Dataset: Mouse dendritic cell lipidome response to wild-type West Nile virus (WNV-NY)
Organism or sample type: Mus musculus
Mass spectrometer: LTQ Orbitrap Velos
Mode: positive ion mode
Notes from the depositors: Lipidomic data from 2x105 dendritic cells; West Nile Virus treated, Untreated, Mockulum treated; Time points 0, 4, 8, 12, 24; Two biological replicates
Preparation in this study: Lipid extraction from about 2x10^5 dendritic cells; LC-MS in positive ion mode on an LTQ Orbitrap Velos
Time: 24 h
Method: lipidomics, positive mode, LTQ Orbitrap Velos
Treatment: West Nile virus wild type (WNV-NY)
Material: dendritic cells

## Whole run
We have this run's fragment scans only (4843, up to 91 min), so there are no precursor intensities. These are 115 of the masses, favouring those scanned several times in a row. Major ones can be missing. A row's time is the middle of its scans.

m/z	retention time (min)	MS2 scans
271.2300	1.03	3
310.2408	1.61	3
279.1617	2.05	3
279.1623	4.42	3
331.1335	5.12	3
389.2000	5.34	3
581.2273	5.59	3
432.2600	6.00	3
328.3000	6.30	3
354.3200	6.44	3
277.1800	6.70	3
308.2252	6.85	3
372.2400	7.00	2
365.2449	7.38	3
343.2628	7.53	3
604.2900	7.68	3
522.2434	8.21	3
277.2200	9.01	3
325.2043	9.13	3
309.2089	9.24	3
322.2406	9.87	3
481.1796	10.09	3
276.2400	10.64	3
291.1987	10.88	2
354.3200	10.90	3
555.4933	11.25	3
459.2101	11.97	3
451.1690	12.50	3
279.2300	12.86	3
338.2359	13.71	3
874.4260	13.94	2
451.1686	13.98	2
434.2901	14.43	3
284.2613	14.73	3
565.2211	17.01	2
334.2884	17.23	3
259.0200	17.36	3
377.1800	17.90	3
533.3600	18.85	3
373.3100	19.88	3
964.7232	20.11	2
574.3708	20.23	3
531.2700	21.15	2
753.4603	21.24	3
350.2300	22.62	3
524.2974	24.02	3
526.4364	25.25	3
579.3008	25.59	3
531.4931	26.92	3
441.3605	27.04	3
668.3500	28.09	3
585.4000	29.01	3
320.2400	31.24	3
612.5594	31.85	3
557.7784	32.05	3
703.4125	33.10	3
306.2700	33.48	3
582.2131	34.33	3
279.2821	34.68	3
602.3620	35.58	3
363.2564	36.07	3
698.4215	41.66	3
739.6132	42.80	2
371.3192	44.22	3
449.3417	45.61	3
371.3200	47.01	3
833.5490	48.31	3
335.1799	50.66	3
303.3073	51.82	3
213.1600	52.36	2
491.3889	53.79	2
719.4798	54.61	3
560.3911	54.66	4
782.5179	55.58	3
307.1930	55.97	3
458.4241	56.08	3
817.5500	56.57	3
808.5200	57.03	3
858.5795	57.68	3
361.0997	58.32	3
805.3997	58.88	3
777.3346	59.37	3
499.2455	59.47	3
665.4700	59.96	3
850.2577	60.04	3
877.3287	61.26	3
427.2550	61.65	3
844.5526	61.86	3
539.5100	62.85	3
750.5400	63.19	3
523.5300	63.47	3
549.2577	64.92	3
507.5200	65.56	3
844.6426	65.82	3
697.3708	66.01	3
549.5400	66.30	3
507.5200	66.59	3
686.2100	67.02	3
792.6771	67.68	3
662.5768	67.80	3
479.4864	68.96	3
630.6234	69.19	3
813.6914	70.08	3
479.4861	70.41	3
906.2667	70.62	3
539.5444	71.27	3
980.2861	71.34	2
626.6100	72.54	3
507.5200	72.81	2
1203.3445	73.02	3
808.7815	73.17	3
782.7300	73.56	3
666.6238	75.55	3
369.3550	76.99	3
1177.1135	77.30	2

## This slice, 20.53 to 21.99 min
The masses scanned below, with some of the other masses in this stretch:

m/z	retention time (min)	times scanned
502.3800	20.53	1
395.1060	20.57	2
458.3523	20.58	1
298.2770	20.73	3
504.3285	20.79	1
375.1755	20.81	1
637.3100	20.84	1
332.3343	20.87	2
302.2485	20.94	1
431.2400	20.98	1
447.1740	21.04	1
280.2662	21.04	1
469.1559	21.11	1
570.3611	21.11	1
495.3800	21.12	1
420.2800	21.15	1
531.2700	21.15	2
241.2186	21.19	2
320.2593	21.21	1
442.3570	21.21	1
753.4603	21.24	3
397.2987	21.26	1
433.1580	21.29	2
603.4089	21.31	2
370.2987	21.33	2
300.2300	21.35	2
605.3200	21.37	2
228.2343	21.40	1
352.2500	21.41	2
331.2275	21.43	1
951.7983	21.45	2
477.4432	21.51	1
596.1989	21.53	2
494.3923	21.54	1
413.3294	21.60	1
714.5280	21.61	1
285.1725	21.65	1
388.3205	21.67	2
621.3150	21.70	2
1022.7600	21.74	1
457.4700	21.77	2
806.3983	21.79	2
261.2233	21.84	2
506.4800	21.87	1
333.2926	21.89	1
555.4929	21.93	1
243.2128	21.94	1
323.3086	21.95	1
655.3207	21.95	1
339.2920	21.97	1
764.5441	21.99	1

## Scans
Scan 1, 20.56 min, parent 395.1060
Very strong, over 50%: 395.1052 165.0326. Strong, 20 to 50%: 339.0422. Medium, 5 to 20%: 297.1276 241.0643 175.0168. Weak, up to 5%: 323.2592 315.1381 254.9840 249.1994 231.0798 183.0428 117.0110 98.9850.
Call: Formula candidates: C15H25O8P2+, score 0.25. Losses from the precursor: C4H8 to 339.0422, H3PO4 to 297.1276.

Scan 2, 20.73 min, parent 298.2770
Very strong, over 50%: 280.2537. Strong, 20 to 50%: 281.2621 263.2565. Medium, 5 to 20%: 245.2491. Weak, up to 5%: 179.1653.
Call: The ion is C18H36NO2+. Some main peaks are unassigned, so the spectrum may be mixed.

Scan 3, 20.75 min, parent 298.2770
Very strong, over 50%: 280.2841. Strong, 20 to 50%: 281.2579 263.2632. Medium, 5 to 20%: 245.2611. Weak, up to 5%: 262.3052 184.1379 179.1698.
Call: The ion is C18H36NO2+. A better scan would help confirm this. Some main peaks are unassigned, so the spectrum may be mixed.

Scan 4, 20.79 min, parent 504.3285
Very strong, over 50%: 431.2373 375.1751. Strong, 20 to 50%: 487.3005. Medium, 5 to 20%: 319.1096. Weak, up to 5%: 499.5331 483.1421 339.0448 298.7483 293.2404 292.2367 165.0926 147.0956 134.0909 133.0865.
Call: Tentative composition C29H47NO4P+.
Peak formulas, by exact mass:
375.1751: C21H28O4P+
431.2373: C25H36O4P+ (C4H11N lost)
487.3005: C29H44O4P+ (NH3 lost)
Structure candidates for C29H43O4P [M+NH4]+, most likely first:
CC(C)(C)c1cc2c(c(C(C)(C)C)c1)OP(=O)(O)Oc1c(cc(C(C)(C)C)cc1C(C)(C)C)C2 (0.47)
other (0.53)

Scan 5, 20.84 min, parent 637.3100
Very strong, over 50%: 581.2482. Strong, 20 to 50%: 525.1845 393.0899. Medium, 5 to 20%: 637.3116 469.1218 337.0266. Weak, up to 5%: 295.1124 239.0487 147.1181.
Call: Formula candidates: C27H50NaO15+, score 0.72. If right, neutral C27H50O15, [M+Na]+. If C27H50NaO15+: fragments: 581.2482 C23H42NaO15+, 525.1845 C19H34NaO15+, 469.1218 C15H26NaO15+, 393.0899 C11H21O15+. Losses from the precursor: C4H8 to 581.2482.

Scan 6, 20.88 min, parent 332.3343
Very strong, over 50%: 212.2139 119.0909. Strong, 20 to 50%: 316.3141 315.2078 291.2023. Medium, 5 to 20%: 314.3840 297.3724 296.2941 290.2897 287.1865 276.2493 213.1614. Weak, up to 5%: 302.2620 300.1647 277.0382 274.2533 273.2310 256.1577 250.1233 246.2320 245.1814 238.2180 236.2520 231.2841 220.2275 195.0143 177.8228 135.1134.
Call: The ion is C23H42N+. A better scan would help confirm this. Some main peaks are unassigned, so the spectrum may be mixed.

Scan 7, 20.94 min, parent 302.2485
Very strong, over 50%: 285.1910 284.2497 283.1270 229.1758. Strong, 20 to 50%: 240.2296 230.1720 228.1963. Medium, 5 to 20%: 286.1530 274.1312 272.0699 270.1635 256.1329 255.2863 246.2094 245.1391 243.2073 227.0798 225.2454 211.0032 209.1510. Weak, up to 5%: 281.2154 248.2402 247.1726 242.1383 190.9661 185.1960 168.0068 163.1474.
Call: Tentative composition C18H33NNaO+. This ion alone may not settle the call. Some main peaks are unassigned, so the spectrum may be mixed.

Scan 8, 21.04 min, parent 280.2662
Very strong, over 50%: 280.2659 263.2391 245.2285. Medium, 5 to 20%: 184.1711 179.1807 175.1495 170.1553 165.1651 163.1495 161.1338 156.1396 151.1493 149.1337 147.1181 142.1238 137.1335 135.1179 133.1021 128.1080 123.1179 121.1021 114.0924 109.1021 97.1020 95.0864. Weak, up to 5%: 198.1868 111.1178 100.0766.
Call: Tentatively the lipid FA 18:2 amide (C18H33NO, [M+H]+).
Peak formulas, by exact mass:
95.0864: C7H11+
97.1020: C7H13+
100.0766: C5H10NO+
109.1021: C8H13+
111.1178: C8H15+
114.0924: C6H12NO+
121.1021: C9H13+
123.1179: C9H15+
128.1080: C7H14NO+
133.1021: C10H13+
135.1179: C10H15+
137.1335: C10H17+
142.1238: C8H16NO+
147.1181: C11H15+
149.1337: C11H17+
151.1493: C11H19+
156.1396: C9H18NO+
163.1495: C12H19+
165.1651: C12H21+
170.1553: C10H20NO+
179.1807: C13H23+
184.1711: C11H22NO+ (C7H12 lost)
198.1868: C12H24NO+ (C6H10 lost)
245.2285: C18H29+ (H2O + NH3 lost)
263.2391: C18H31O+ (NH3 lost)
280.2659: C18H34NO+ (precursor)

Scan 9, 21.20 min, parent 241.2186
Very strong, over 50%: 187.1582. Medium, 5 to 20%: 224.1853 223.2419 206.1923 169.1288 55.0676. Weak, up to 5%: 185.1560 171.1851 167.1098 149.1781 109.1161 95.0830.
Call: The ion is C15H29O2+. A better scan would help confirm this. Some main peaks are unassigned, so the spectrum may be mixed.

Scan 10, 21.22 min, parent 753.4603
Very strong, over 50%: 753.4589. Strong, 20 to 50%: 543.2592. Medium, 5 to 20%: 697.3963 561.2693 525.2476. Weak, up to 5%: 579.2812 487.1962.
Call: Formula candidates: C39H65N2O12+, score 0.27. Losses from the precursor: C4H8 to 697.3963.

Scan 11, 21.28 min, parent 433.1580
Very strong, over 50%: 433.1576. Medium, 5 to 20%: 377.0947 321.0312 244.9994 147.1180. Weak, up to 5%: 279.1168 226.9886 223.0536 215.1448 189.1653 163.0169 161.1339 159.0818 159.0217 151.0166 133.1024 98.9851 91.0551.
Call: Formula candidates: C19H31O7P2+, score 0.42; C24H27NaO4P+, score 0.10. Losses from the precursor: C4H8 to 377.0947. Low-mass fragments fit 161.1339 C12H17+, 147.1180 C11H15+.

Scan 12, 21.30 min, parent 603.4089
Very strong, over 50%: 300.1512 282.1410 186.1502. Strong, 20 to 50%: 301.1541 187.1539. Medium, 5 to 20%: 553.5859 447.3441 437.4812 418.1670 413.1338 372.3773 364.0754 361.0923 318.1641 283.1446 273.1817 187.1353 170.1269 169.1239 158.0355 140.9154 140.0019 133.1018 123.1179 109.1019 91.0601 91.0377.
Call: Low-mass fragments fit 169.1239 C10H17O2+, 133.1018 C10H13+, 123.1179 C9H15+, 109.1019 C8H13+.

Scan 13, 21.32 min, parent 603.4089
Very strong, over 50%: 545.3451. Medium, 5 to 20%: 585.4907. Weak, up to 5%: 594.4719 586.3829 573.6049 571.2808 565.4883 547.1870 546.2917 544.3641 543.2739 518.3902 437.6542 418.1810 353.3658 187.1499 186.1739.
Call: Formula candidates: C40H51N4O+, score 0.08.

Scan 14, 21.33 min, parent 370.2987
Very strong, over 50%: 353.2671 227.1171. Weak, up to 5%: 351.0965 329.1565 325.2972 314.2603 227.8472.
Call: Tentative composition C21H40NO4+.

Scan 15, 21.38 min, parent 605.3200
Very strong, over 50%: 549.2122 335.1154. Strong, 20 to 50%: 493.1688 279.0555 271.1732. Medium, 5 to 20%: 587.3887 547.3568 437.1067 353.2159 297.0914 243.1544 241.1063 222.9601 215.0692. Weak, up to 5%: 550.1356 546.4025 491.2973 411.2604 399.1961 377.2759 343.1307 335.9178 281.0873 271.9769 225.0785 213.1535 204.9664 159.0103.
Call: The ion is C33H51O6P2+. A better scan would help confirm this.

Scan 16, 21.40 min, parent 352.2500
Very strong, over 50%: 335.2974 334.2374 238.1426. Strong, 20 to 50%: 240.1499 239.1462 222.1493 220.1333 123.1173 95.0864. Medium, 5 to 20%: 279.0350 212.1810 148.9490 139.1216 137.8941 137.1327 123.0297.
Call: Low-mass fragments fit 123.1173 C9H15+, 95.0864 C7H11+.

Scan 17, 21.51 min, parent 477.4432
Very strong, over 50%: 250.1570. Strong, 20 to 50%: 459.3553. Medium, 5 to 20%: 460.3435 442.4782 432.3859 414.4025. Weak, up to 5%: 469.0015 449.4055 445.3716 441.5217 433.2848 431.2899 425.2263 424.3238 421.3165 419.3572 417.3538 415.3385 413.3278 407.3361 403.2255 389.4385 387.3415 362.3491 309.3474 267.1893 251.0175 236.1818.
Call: Tentative composition C28H58N2NaO2+. This ion alone may not settle the call.

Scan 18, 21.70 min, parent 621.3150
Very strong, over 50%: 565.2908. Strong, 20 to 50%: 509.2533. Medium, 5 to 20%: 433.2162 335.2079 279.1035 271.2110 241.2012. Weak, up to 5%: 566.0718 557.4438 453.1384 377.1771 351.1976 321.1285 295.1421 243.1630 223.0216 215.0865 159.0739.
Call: Likely formula C33H50O7P2 ([M+H]+, ion C33H51O7P2+). A better scan would help confirm this.
Peak formulas, by exact mass:
215.0865: C17H11+
279.1035: C18H15O3+
565.2908: C30H47O6P2+ (C3H4O lost)
Structure candidates for C33H50O7P2 [M+H]+, most likely first:
CC(C)(C)c1ccc(OP2OCC3(CO2)COP(=O)(Oc2ccc(C(C)(C)C)cc2C(C)(C)C)OC3)c(C(C)(C)C)c1 (0.29)
CC(C)(C)c1ccc(OP2(=O)OCC3(CO2)COP(=O)(c2ccc(C(C)(C)C)cc2C(C)(C)C)OC3)c(C(C)(C)C)c1 (in silico) (0.03)
other (0.68)

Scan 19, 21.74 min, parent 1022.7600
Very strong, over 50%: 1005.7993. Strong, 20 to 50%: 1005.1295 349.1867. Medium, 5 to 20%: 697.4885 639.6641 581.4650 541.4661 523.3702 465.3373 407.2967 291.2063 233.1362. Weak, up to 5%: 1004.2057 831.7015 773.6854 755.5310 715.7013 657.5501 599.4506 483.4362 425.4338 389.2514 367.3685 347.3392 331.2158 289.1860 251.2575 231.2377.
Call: Tentative composition C51H108NO18+. A better scan would help confirm this. Some main peaks are unassigned, so the spectrum may be mixed.

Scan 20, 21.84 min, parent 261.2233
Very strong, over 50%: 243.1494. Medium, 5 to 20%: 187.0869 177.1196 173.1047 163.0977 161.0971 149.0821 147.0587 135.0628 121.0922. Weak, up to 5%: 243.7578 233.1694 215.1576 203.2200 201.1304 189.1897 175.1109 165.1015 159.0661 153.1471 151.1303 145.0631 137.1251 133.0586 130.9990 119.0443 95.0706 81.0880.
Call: The ion is C18H29O+. A better scan would help confirm this. Some main peaks are unassigned, so the spectrum may be mixed.

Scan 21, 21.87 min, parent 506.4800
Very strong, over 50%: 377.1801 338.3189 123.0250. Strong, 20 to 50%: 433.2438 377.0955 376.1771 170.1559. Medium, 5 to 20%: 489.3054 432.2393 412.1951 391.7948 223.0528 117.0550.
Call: Low-mass fragments fit 170.1559 C10H20NO+, 117.0550 C5H9O3+.

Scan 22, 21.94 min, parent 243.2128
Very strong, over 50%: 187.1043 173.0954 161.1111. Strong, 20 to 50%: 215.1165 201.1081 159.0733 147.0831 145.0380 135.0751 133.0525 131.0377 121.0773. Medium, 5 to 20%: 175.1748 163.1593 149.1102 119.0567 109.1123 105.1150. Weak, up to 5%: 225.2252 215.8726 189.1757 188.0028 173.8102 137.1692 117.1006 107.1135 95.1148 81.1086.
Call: Tentative composition C18H27+. This ion alone may not settle the call. Some main peaks are unassigned, so the spectrum may be mixed.

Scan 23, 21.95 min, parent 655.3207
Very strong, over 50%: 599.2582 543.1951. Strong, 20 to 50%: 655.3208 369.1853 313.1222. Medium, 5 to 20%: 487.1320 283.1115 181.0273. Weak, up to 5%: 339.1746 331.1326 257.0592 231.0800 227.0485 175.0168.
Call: Formula candidates: C40H44N2NaO5+, score 0.42. Losses from the precursor: C4H8 to 599.2582.

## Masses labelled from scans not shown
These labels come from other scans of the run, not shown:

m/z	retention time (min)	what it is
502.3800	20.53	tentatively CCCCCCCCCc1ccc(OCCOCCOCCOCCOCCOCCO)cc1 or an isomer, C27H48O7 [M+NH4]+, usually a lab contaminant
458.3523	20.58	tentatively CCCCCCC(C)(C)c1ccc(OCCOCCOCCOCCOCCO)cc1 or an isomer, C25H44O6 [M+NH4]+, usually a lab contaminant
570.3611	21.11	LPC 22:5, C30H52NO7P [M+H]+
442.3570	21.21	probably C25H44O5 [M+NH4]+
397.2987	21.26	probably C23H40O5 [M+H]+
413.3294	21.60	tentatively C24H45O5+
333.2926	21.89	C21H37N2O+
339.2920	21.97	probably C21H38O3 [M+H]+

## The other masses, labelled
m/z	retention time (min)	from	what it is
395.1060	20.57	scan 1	unknown
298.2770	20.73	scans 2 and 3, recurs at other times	probably C18H36NO2+ (the spectrum may be mixed) (perhaps background, or a peak's tail)
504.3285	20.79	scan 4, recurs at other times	tentatively C29H47NO4P+ (perhaps background, or a peak's tail)
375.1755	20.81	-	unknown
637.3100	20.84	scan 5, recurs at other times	unknown (perhaps background, or a peak's tail)
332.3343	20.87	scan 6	probably C23H42N+ (the spectrum may be mixed)
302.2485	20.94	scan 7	tentatively C18H33NNaO+ (the spectrum may be mixed)
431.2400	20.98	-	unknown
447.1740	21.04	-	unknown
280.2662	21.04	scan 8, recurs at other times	tentatively FA 18:2 amide, C18H33NO [M+H]+ (perhaps background, or a peak's tail)
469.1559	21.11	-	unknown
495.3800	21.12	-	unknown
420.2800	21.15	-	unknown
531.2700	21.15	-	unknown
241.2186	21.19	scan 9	probably C15H29O2+ (the spectrum may be mixed)
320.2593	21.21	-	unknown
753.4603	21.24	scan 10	unknown
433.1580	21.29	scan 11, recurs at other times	unknown (perhaps background, or a peak's tail)
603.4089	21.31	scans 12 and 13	unknown
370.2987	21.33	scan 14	tentatively C21H40NO4+
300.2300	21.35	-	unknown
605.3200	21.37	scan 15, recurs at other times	probably C33H51O6P2+ (perhaps background, or a peak's tail)
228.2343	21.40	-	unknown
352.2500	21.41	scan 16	unknown
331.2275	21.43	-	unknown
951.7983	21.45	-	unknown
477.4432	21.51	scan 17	tentatively C28H58N2NaO2+
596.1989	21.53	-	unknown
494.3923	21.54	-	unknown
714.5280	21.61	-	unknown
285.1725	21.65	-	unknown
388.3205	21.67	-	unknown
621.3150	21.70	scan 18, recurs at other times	probably C33H50O7P2 [M+H]+ (perhaps background, or a peak's tail)
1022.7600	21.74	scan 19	tentatively C51H108NO18+ (the spectrum may be mixed)
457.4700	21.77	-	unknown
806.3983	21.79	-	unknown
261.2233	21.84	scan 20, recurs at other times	probably C18H29O+ (the spectrum may be mixed) (perhaps background, or a peak's tail)
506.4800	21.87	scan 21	unknown
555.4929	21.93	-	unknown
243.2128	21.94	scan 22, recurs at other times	tentatively C18H27+ (the spectrum may be mixed) (perhaps background, or a peak's tail)
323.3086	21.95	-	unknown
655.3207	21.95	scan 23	unknown
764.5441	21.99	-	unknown